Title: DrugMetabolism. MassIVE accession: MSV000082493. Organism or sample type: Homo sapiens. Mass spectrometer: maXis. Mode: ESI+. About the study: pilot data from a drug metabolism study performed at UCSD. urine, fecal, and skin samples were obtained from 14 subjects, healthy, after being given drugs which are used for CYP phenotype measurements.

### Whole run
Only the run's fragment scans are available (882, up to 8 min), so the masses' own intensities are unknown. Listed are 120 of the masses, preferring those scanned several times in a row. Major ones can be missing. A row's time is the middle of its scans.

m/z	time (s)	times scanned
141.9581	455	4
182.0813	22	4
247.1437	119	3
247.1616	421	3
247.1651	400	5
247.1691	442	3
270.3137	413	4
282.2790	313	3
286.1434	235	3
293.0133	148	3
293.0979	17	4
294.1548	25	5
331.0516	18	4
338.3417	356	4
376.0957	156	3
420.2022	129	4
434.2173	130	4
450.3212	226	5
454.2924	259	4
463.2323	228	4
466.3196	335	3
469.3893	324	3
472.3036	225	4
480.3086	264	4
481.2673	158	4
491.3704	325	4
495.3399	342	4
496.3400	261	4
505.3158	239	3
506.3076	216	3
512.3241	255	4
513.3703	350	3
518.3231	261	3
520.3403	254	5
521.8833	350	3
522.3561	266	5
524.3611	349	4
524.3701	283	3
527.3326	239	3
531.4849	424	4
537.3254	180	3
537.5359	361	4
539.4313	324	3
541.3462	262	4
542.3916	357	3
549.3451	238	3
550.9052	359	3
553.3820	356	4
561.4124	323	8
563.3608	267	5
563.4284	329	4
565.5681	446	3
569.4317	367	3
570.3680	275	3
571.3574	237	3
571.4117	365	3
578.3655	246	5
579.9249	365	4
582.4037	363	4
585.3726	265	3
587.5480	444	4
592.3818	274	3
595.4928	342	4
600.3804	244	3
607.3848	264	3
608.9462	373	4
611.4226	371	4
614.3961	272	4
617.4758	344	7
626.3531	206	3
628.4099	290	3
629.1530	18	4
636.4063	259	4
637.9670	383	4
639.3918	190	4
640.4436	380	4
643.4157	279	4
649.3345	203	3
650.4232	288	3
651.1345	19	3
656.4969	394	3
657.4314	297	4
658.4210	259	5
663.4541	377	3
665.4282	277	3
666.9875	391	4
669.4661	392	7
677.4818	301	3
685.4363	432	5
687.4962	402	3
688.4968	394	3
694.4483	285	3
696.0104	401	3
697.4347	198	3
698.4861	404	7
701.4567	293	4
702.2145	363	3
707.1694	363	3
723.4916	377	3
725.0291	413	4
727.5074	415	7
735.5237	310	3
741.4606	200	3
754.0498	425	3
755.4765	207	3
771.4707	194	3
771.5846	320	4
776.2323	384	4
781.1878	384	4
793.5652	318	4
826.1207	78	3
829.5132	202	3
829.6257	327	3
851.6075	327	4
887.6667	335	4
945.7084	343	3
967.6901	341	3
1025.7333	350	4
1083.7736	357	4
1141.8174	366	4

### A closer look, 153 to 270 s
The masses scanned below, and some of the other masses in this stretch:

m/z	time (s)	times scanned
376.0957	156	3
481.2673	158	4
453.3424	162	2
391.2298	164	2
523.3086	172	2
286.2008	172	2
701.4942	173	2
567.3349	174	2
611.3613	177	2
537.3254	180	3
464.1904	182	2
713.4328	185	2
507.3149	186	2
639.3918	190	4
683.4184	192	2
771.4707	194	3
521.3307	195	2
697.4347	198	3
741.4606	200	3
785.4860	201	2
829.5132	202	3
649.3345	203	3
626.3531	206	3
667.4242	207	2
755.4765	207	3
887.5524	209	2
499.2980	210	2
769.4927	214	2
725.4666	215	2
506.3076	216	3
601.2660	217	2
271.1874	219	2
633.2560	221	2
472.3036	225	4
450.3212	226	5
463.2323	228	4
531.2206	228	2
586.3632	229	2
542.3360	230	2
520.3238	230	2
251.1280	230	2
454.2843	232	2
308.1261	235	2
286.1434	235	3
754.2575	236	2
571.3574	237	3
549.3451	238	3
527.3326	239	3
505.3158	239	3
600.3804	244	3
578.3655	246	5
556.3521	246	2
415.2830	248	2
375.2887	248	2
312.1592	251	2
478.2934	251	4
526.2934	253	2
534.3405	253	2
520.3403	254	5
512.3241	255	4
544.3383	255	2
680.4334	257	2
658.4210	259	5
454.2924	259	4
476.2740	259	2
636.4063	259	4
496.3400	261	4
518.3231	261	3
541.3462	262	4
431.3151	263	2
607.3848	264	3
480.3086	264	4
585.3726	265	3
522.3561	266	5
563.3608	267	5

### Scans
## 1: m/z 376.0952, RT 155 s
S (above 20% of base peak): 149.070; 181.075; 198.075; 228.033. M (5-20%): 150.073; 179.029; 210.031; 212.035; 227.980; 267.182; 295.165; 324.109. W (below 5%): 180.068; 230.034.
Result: Level 3: C17H17N3O5S | [M+H]+ | COc1ccc2[nH]c(S(=O)Cc3ncc(C(=O)O)c(OC)c3C)nc2c1 or isomer.
Assigned peaks: 228.033: C9H10NO4S+; 198.075: C9H12NO4+; 181.075: C12H9N2+; 179.029: C8H7N2OS+; 149.070: C8H9N2O+

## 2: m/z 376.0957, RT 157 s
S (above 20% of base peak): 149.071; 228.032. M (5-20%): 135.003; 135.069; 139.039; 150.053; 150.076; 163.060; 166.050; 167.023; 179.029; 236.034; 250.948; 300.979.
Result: [M+H]+ of C17H17N3O5S; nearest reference COc1ccc2[nH]c(S(=O)Cc3ncc(C(=O)O)c(OC)c3C)nc2c1, or a close isomer.
Assigned peaks: 228.032: C9H10NO4S+; 166.050: C8H8NO3+; 163.060: C6H11O5+; 150.053: C8H8NO2+; 149.071: C8H9N2O+

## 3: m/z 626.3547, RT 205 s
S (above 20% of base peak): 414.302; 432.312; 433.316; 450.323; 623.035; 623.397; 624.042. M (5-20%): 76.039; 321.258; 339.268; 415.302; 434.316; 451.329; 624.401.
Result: C32H52NO11+; most likely C32H51NO11 as [M+H]+. No structure assigned. (p = 0.97).
Assigned peaks: 450.323: C26H44NO5+; 432.312: C26H42NO4+; 414.302: C26H40NO3+; 339.268: C24H35O+; 321.258: C24H33+; 76.039: C2H6NO2+
Ranked candidates for C32H51NO11 [M+H]+: Glycochenodeoxycholic acid 3-glucuronide, CC(CCC(=O)NCC(=O)O)C1CCC2C3C(O)CC4CC(OC5OC(C(=O)O)C(O)C(O)C5O)CCC4(C)C3CCC12C, p=24%; CC(CCC(=O)NCC(=O)O)C1CCC2C3CCC4CC(OC5OC(C(=O)O)C(O)C(O)C5O)CCC4(C)C3CC(O)C12C (in silico), p=5%; something else, p=71%

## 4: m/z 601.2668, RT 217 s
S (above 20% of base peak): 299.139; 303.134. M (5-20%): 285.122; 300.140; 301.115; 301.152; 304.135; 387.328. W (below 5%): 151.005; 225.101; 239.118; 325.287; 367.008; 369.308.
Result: C33H37N4O7+; most likely C33H36N4O7 as [M+H]+. No structure assigned. (p = 0.91).
Assigned peaks: 303.134: C16H19N2O4+; 299.139: C17H19N2O3+; 285.122: C16H17N2O3+

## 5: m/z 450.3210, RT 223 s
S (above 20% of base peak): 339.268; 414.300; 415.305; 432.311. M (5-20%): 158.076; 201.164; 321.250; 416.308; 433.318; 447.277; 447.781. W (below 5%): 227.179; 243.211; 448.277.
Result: Formula C26H43NO5, ion [M+H]+. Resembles Glycoursodeoxycholic acid (CC(CCC(O)=NCC(=O)O)C1CCC2C3C(O)CC4CC(O)CCC4(C)C3CCC12C) but not peak for peak; possibly an isomer. The spectrum does not separate it from Glycohyodeoxycholic acid (CC(CCC(=O)NCC(=O)O)C1CCC2C3CC(O)C4CC(O)CCC4(C)C3CCC12C).
Assigned peaks: 432.311: C26H42NO4+; 414.300: C26H40NO3+; 339.268: C24H35O+; 201.164: C15H21+

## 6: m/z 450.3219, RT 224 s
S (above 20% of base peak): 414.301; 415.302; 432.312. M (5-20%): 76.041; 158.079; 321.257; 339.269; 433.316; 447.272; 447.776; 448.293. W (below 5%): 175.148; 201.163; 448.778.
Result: [M+H]+ of C26H43NO5. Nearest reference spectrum Glycoursodeoxycholic acid, C1(C(C)CCC(O)=NCC(=O)O)CCC2C3C(O)CC4CC(O)CCC4(C)C3CCC12C; the fit is partial, so an isomer is as likely. Could also be Glycohyodeoxycholic acid (CC(CCC(=O)NCC(=O)O)C1CCC2C3CC(O)C4CC(O)CCC4(C)C3CCC12C).
Assigned peaks: 432.312: C26H42NO4+; 414.301: C26H40NO3+; 339.269: C24H35O+; 321.257: C24H33+; 201.163: C15H21+

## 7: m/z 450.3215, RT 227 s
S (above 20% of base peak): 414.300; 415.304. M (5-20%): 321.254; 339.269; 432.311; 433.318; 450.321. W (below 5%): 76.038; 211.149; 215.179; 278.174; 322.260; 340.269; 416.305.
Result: C26H43NO5, [M+H]+: Glycoursodeoxycholic acid or an isomer (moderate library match). C1C(O)CCC2(C)C1CC(O)C1C2CCC2(C)C(C(C)CCC(O)=NCC(=O)O)CCC12 Could also be glycodeoxycholic acid (CC(CCC(=O)NCC(=O)O)C1CCC2C3CCC4CC(O)CCC4(C)C3CC(O)C12C).
Assigned peaks: 450.321: precursor; 432.311: C26H42NO4+; 414.300: C26H40NO3+; 339.269: C24H35O+; 321.254: C24H33+; 215.179: C16H23+; 76.038: C2H6NO2+

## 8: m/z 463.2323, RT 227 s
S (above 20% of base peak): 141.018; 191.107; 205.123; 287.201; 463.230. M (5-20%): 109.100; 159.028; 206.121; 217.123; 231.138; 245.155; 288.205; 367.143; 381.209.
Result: The ion is C25H35O8+. (p = 0.97).
Assigned peaks: 463.230: precursor; 381.209: C24H29O4+; 287.201: C19H27O2+; 245.155: C16H21O2+; 231.138: C15H19O2+; 217.123: C14H17O2+; 205.123: C13H17O2+; 191.107: C12H15O2+; 159.028: C6H7O5+; 141.018: C6H5O4+; 109.100: C8H13+

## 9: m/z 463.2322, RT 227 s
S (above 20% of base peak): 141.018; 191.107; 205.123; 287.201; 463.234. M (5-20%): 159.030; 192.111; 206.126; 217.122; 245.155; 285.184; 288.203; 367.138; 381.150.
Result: The ion is C25H35O8+. (p = 0.98).
Assigned peaks: 463.234: precursor; 381.150: C19H25O8+; 367.138: C18H23O8+; 287.201: C19H27O2+; 285.184: C19H25O2+; 245.155: C16H21O2+; 217.122: C14H17O2+; 205.123: C13H17O2+; 191.107: C12H15O2+; 159.030: C6H7O5+; 141.018: C6H5O4+

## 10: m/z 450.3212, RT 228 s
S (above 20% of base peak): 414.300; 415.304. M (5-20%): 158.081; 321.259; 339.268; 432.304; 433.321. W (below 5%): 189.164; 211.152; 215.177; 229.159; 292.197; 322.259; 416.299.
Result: Level 3: C26H43NO5 | [M+H]+ | Glycoursodeoxycholic acid or isomer | C1CC(C(C)CCC(O)=NCC(=O)O)C2(C)CCC3C(C(O)CC4CC(O)CCC43C)C12 Could also be Glycohyodeoxycholic acid (CC(CCC(=O)NCC(=O)O)C1CCC2C3CC(O)C4CC(O)CCC4(C)C3CCC12C).
Assigned peaks: 414.300: C26H40NO3+; 339.268: C24H35O+; 322.259: C16H36NO5+; 229.159: C16H21O+; 215.177: C16H23+; 189.164: C14H21+; 158.081: C7H12NO3+

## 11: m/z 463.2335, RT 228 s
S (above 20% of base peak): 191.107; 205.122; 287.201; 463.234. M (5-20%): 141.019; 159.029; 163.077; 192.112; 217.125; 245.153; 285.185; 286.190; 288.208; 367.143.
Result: The ion is C25H35O8+. (p = 0.97).
Assigned peaks: 463.234: precursor; 287.201: C19H27O2+; 285.185: C19H25O2+; 245.153: C16H21O2+; 205.122: C13H17O2+; 191.107: C12H15O2+; 163.077: C10H11O2+; 159.029: C6H7O5+; 141.019: C6H5O4+

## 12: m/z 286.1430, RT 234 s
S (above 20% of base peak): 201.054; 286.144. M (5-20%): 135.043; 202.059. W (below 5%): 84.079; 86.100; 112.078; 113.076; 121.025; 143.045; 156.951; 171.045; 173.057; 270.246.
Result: C17H19NO3, seen as [M+H]+. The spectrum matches Piperine, O=C(C=CC=Cc1ccc2c(c1)OCO2)N1CCCCC1 (MSI level 2). A positional isomer or stereoisomer could give the same spectrum.
Assigned peaks: 286.144: precursor; 201.054: C12H9O3+; 171.045: C11H7O2+; 135.043: C8H7O2+; 84.079: C5H10N+ tetrahydropyridinium (piperidine type)

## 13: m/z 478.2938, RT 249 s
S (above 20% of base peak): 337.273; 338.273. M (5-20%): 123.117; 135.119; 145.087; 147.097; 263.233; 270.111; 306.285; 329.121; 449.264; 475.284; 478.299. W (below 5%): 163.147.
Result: Level 3: LPE 18:2 | C23H44NO7P | [M+H]+. The chain is known only by its carbons and double bonds.
Assigned peaks: 449.264: C22H42O7P+; 337.273: C21H37O3+; 270.111: C9H21NO6P+; 163.147: C12H19+; 123.117: C9H15+

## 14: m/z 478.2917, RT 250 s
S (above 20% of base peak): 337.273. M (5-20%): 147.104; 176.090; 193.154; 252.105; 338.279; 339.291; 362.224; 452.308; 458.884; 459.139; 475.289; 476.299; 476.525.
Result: Fragments are those of a lysophosphatidylethanolamine. Mass fits LPE 18:2, C23H44NO7P, as [M+H]+.
Assigned peaks: 339.291: C21H39O3+; 338.279: C17H41NO3P+; 337.273: C21H37O3+; 176.090: C7H14NO4+

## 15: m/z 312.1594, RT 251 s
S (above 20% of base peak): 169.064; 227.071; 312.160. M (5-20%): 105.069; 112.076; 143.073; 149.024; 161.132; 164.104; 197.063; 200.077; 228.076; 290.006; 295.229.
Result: The ion is C19H22NO3+. (p = 1.00).
Assigned peaks: 312.160: precursor; 227.071: C14H11O3+; 169.064: C12H9O+; 161.132: C12H17+; 149.024: C8H5O3+; 112.076: C6H10NO+; 105.069: C8H9+

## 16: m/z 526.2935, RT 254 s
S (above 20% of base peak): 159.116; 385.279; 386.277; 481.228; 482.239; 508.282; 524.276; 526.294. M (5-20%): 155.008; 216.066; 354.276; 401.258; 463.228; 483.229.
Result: Ion formula probably C27H45NO7P+.

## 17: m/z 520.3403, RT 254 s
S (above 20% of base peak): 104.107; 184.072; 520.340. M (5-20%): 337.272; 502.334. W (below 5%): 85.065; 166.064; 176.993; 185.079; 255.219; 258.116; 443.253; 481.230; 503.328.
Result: [M+H]+ of LPC 18:2, C26H50NO7P (rule-based lipid annotation).
Assigned peaks: 520.340: precursor; 337.272: C21H37O3+; 184.072: C5H15NO4P+; 104.107: C5H14NO+

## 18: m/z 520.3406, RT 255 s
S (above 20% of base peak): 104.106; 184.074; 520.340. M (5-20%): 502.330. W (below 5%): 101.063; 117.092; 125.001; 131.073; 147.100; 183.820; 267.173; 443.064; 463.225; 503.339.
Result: Lipid: LPC 18:2 (C26H50NO7P, [M+H]+). Double-bond position and branching are not determined.
Assigned peaks: 520.340: precursor; 502.330: C26H49NO6P+; 147.100: C7H15O3+; 104.106: C5H14NO+

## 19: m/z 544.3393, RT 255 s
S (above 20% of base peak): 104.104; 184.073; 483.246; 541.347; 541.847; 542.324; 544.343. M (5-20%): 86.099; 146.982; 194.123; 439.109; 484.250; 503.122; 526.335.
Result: C28H51NO7P+; most likely C28H50NO7P as [M+H]+. No structure assigned.

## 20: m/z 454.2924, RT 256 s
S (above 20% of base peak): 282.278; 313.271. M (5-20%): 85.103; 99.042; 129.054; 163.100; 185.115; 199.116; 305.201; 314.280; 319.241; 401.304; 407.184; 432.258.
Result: Fragments are those of a lysophosphatidylethanolamine. Mass fits LPE 16:0, C21H44NO7P, as [M+H]+. Branching and the place of the chain on the backbone are not determined.
Assigned peaks: 319.241: C17H36O3P+; 313.271: C19H37O3+; 282.278: C18H36NO+; 185.115: C10H17O3+; 129.054: C6H9O3+

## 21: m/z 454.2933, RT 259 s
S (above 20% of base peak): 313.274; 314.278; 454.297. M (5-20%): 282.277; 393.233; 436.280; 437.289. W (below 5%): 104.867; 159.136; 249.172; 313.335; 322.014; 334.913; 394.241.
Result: lysophosphatidylethanolamine; LPE 16:0; C21H44NO7P; [M+H]+.
Assigned peaks: 454.297: precursor; 436.280: C21H43NO6P+; 313.274: C19H37O3+; 282.277: C18H36NO+

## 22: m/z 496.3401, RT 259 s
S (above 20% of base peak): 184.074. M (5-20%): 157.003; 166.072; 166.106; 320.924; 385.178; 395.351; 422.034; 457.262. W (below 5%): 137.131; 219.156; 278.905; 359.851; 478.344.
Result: Ion formula probably C24H51NO7P+. (p = 0.79).
Assigned peaks: 166.106: C6H16NO4+; 157.003: C6H6O3P+; 137.131: C10H17+

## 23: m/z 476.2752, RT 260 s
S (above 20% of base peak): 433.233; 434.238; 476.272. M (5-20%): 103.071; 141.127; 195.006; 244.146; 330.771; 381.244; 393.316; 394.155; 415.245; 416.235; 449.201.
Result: Comes out with scan 20, and together they fit one molecule, C21H44NO7P, as [M+H]+ there and [M+Na]+ here. A weak lead: LPE 16:0, C21H44NO7P, [M+Na]+. (p = 0.67).
Assigned peaks: 476.272: precursor; 433.233: C19H39NaO7P+; 141.127: C9H17O+

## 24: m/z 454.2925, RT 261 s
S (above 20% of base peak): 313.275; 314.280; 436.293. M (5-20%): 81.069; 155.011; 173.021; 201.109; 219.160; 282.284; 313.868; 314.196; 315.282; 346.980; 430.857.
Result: Level 3: LPE 16:0 | C21H44NO7P | [M+H]+.
Assigned peaks: 313.275: C19H37O3+; 219.160: C11H23O4+; 173.021: C3H10O6P+; 155.011: C3H8O5P+; 81.069: C6H9+

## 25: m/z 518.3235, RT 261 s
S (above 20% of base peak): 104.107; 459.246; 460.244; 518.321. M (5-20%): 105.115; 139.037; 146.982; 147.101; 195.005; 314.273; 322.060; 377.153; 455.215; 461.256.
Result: Probably LPC 16:0, C24H50NO7P, as [M+Na]+. (p = 0.76).
Assigned peaks: 518.321: precursor; 460.244: C20H40NNaO7P+; 459.246: C21H41NaO7P+; 147.101: C7H15O3+; 139.037: C5H8NaO3+; 104.107: C5H14NO+

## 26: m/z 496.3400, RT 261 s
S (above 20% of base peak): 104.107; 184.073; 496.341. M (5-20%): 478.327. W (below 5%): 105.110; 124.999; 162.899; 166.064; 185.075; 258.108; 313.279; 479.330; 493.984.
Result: Appears at about the same time as scan 25, and the two masses fit one molecule, C24H50NO7P, as [M+Na]+ there and [M+H]+ here. Lipid: LPC 16:0 (C24H50NO7P, [M+H]+).
Assigned peaks: 496.341: precursor; 478.327: C24H49NO6P+; 184.073: C5H15NO4P+; 124.999: C2H6O4P+; 104.107: C5H14NO+

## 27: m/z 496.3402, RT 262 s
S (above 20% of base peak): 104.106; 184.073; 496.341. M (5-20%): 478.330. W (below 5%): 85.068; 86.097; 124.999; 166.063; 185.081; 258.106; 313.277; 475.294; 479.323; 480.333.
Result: Elutes with scan 25, and the two masses fit one molecule, C24H50NO7P, as [M+Na]+ there and [M+H]+ here. [M+H]+ of LPC 16:0, C24H50NO7P (rule-based lipid annotation).
Assigned peaks: 496.341: precursor; 478.330: C24H49NO6P+; 185.081: C9H13O4+; 184.073: C5H15NO4P+; 104.106: C5H14NO+

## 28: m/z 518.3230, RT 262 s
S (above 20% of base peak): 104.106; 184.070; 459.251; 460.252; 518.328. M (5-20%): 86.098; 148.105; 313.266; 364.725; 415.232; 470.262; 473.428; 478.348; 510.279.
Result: Losses from the precursor: C3H9N to 459.251. By mass alone: 104.106 C5H14NO+. Often a marker: 104.106 (choline); isomers are possible. Tentative formulas, best first: C24H50NNaO7P+ 0.20. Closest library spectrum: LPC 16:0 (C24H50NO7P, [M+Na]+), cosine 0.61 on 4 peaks; too weak to name it. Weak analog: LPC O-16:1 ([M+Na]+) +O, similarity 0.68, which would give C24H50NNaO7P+.

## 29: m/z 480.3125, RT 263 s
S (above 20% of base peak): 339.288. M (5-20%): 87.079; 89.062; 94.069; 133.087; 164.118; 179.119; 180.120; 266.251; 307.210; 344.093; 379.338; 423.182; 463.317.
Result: The ion is C23H47NO7P+. (p = 0.92). Class: Glycerophospholipids. This scan alone may not settle the call.
Assigned peaks: 339.288: C21H39O3+; 133.087: C6H13O3+; 87.079: C5H11O+

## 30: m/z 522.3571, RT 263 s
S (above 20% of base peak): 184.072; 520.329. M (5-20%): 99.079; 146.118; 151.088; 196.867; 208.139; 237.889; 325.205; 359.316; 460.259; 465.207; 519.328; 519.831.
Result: Ion formula probably C26H53NO7P+. (p = 0.76). Class: Glycerophospholipids.
Assigned peaks: 359.316: C21H43O4+; 184.072: C5H15NO4P+; 146.118: C7H16NO2+; 99.079: C6H11O+

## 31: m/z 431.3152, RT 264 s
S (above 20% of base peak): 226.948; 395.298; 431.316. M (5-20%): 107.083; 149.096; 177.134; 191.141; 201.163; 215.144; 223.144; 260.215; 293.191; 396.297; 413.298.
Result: Ion formula probably C27H43O4+.

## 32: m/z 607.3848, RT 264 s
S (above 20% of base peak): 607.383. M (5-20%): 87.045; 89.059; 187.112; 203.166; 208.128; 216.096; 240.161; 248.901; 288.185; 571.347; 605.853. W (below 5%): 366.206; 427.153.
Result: By mass alone: 89.059 C4H9O2+, 87.045 C4H7O2+. Often a marker: 89.059 (polyethylene glycol unit); isomers are possible. No formula scored well. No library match.

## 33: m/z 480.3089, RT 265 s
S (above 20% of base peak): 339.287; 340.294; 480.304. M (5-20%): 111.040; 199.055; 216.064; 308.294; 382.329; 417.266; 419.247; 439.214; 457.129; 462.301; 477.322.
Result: [M+H]+ of LPE 18:1, C23H46NO7P (rule-based lipid annotation). The chain is known only by its carbons and double bonds.
Assigned peaks: 480.304: precursor; 462.301: C23H45NO6P+; 382.329: C23H44NO3+; 339.287: C21H39O3+; 308.294: C20H38NO+

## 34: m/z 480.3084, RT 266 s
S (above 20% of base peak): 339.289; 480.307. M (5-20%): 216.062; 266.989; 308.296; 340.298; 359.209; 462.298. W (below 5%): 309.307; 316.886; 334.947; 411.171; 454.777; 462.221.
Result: Fragments are those of a lysophosphatidylethanolamine. Mass fits LPE 18:1, C23H46NO7P, as [M+H]+.
Assigned peaks: 480.307: precursor; 462.298: C23H45NO6P+; 339.289: C21H39O3+; 308.296: C20H38NO+; 216.062: C5H15NO6P+

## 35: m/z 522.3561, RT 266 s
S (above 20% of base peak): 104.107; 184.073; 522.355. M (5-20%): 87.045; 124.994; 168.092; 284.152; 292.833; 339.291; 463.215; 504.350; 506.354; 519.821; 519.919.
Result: Level 3: LPC 18:1 | C26H52NO7P | [M+H]+.
Assigned peaks: 522.355: precursor; 339.291: C21H39O3+; 184.073: C5H15NO4P+; 104.107: C5H14NO+; 87.045: C4H7O2+

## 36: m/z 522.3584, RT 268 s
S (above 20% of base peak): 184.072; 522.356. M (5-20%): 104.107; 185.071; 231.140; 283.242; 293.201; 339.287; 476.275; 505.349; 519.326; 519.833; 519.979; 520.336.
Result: Ion formula probably C26H53NO7P+. (p = 0.58). Class: Glycerophospholipids.
Assigned peaks: 522.356: precursor; 339.287: C21H39O3+; 283.242: C21H31+; 184.072: C5H15NO4P+; 104.107: C5H14NO+

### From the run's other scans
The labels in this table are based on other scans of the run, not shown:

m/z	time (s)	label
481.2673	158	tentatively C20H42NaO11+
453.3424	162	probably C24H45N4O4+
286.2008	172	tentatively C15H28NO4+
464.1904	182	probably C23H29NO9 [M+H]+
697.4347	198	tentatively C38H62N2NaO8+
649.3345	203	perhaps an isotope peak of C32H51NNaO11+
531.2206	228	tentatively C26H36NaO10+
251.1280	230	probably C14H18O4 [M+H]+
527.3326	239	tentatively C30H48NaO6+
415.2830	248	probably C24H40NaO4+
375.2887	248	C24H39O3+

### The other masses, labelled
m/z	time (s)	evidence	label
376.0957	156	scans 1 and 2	tentatively COc1ccc2[nH]c(S(=O)Cc3ncc(C(=O)O)c(OC)c3C)nc2c1 or an isomer, C17H17N3O5S [M+H]+
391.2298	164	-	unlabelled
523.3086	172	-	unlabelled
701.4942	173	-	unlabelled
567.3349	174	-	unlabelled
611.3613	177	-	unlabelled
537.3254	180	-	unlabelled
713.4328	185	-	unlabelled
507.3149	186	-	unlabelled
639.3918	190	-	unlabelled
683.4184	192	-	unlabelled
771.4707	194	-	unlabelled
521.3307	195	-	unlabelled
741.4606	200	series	probably an ethoxylated polymer, one of a series with steps of C2H4O
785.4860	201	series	probably an ethoxylated polymer, one of a series with steps of C2H4O
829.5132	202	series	probably an ethoxylated polymer, one of a series with steps of C2H4O
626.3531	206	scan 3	probably C32H51NO11 [M+H]+
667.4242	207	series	probably an ethoxylated polymer, one of a series with steps of C2H4O
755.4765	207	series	probably an ethoxylated polymer, one of a series with steps of C2H4O
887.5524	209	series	probably an ethoxylated polymer, one of a series with steps of C2H4O
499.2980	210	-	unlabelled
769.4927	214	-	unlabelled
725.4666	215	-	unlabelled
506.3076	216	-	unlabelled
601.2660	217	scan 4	probably C33H36N4O7 [M+H]+
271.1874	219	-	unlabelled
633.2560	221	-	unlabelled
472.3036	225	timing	probably [M+Na]+ of the molecule that gives 450.3212 (tentatively Glycoursodeoxycholic acid or an isomer)
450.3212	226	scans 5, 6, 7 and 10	tentatively Glycoursodeoxycholic acid or an isomer, C26H43NO5 [M+H]+
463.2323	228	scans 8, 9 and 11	C25H35O8+
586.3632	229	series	probably an ethoxylated polymer, one of a series with steps of C2H4O
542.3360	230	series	probably an ethoxylated polymer, one of a series with steps of C2H4O
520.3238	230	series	probably an ethoxylated polymer, one of a series with steps of C2H4O
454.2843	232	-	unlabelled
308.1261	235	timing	probably [M+Na]+ of the molecule that gives 286.1434 (putatively Piperine)
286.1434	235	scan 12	putatively Piperine, C17H19NO3 [M+H]+
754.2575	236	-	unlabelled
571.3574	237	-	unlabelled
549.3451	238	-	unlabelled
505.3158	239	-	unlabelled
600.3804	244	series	probably an ethoxylated polymer, one of a series with steps of C2H4O
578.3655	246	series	probably an ethoxylated polymer, one of a series with steps of C2H4O
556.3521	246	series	probably an ethoxylated polymer, one of a series with steps of C2H4O
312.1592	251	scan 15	C19H22NO3+
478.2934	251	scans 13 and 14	LPE 18:2, C23H44NO7P [M+H]+
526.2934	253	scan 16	tentatively C27H45NO7P+
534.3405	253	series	probably an ethoxylated polymer, one of a series with steps of C2H4O
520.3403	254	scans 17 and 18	LPC 18:2, C26H50NO7P [M+H]+
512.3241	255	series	probably an ethoxylated polymer, one of a series with steps of C2H4O
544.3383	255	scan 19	probably C28H50NO7P [M+H]+
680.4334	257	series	probably an ethoxylated polymer, one of a series with steps of C2H4O
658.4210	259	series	probably an ethoxylated polymer, one of a series with steps of C2H4O
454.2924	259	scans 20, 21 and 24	LPE 16:0, C21H44NO7P [M+H]+
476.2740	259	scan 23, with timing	probably [M+Na]+ of the molecule that gives 454.2924 (LPE 16:0)
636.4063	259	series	probably an ethoxylated polymer, one of a series with steps of C2H4O
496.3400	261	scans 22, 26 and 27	LPC 16:0, C24H50NO7P [M+H]+
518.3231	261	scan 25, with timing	probably [M+Na]+ of the molecule that gives 496.3400 (LPC 16:0)
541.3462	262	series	probably an ethoxylated polymer, one of a series with steps of C2H4O
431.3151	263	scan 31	tentatively C27H43O4+
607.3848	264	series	probably an ethoxylated polymer, one of a series with steps of C2H4O
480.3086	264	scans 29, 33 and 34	LPE 18:1, C23H46NO7P [M+H]+
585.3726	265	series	probably an ethoxylated polymer, one of a series with steps of C2H4O
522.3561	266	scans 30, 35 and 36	LPC 18:1, C26H52NO7P [M+H]+
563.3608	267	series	probably an ethoxylated polymer, one of a series with steps of C2H4O

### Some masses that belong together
- At 226 s, 2 masses probably come from one molecule, tentatively Glycoursodeoxycholic acid or an isomer (C26H43NO5): 450.3212 [M+H]+ and 472.3036 [M+Na]+.
- At 235 s, 2 masses probably come from one molecule, putatively Piperine (C17H19NO3): 286.1434 [M+H]+ and 308.1261 [M+Na]+.
- At 259 s, 2 masses probably come from one molecule, LPE 16:0 (C21H44NO7P): 454.2924 [M+H]+ and 476.2740 [M+Na]+.
- At 261 s, 2 masses probably come from one molecule, LPC 16:0 (C24H50NO7P): 496.3400 [M+H]+ and 518.3231 [M+Na]+.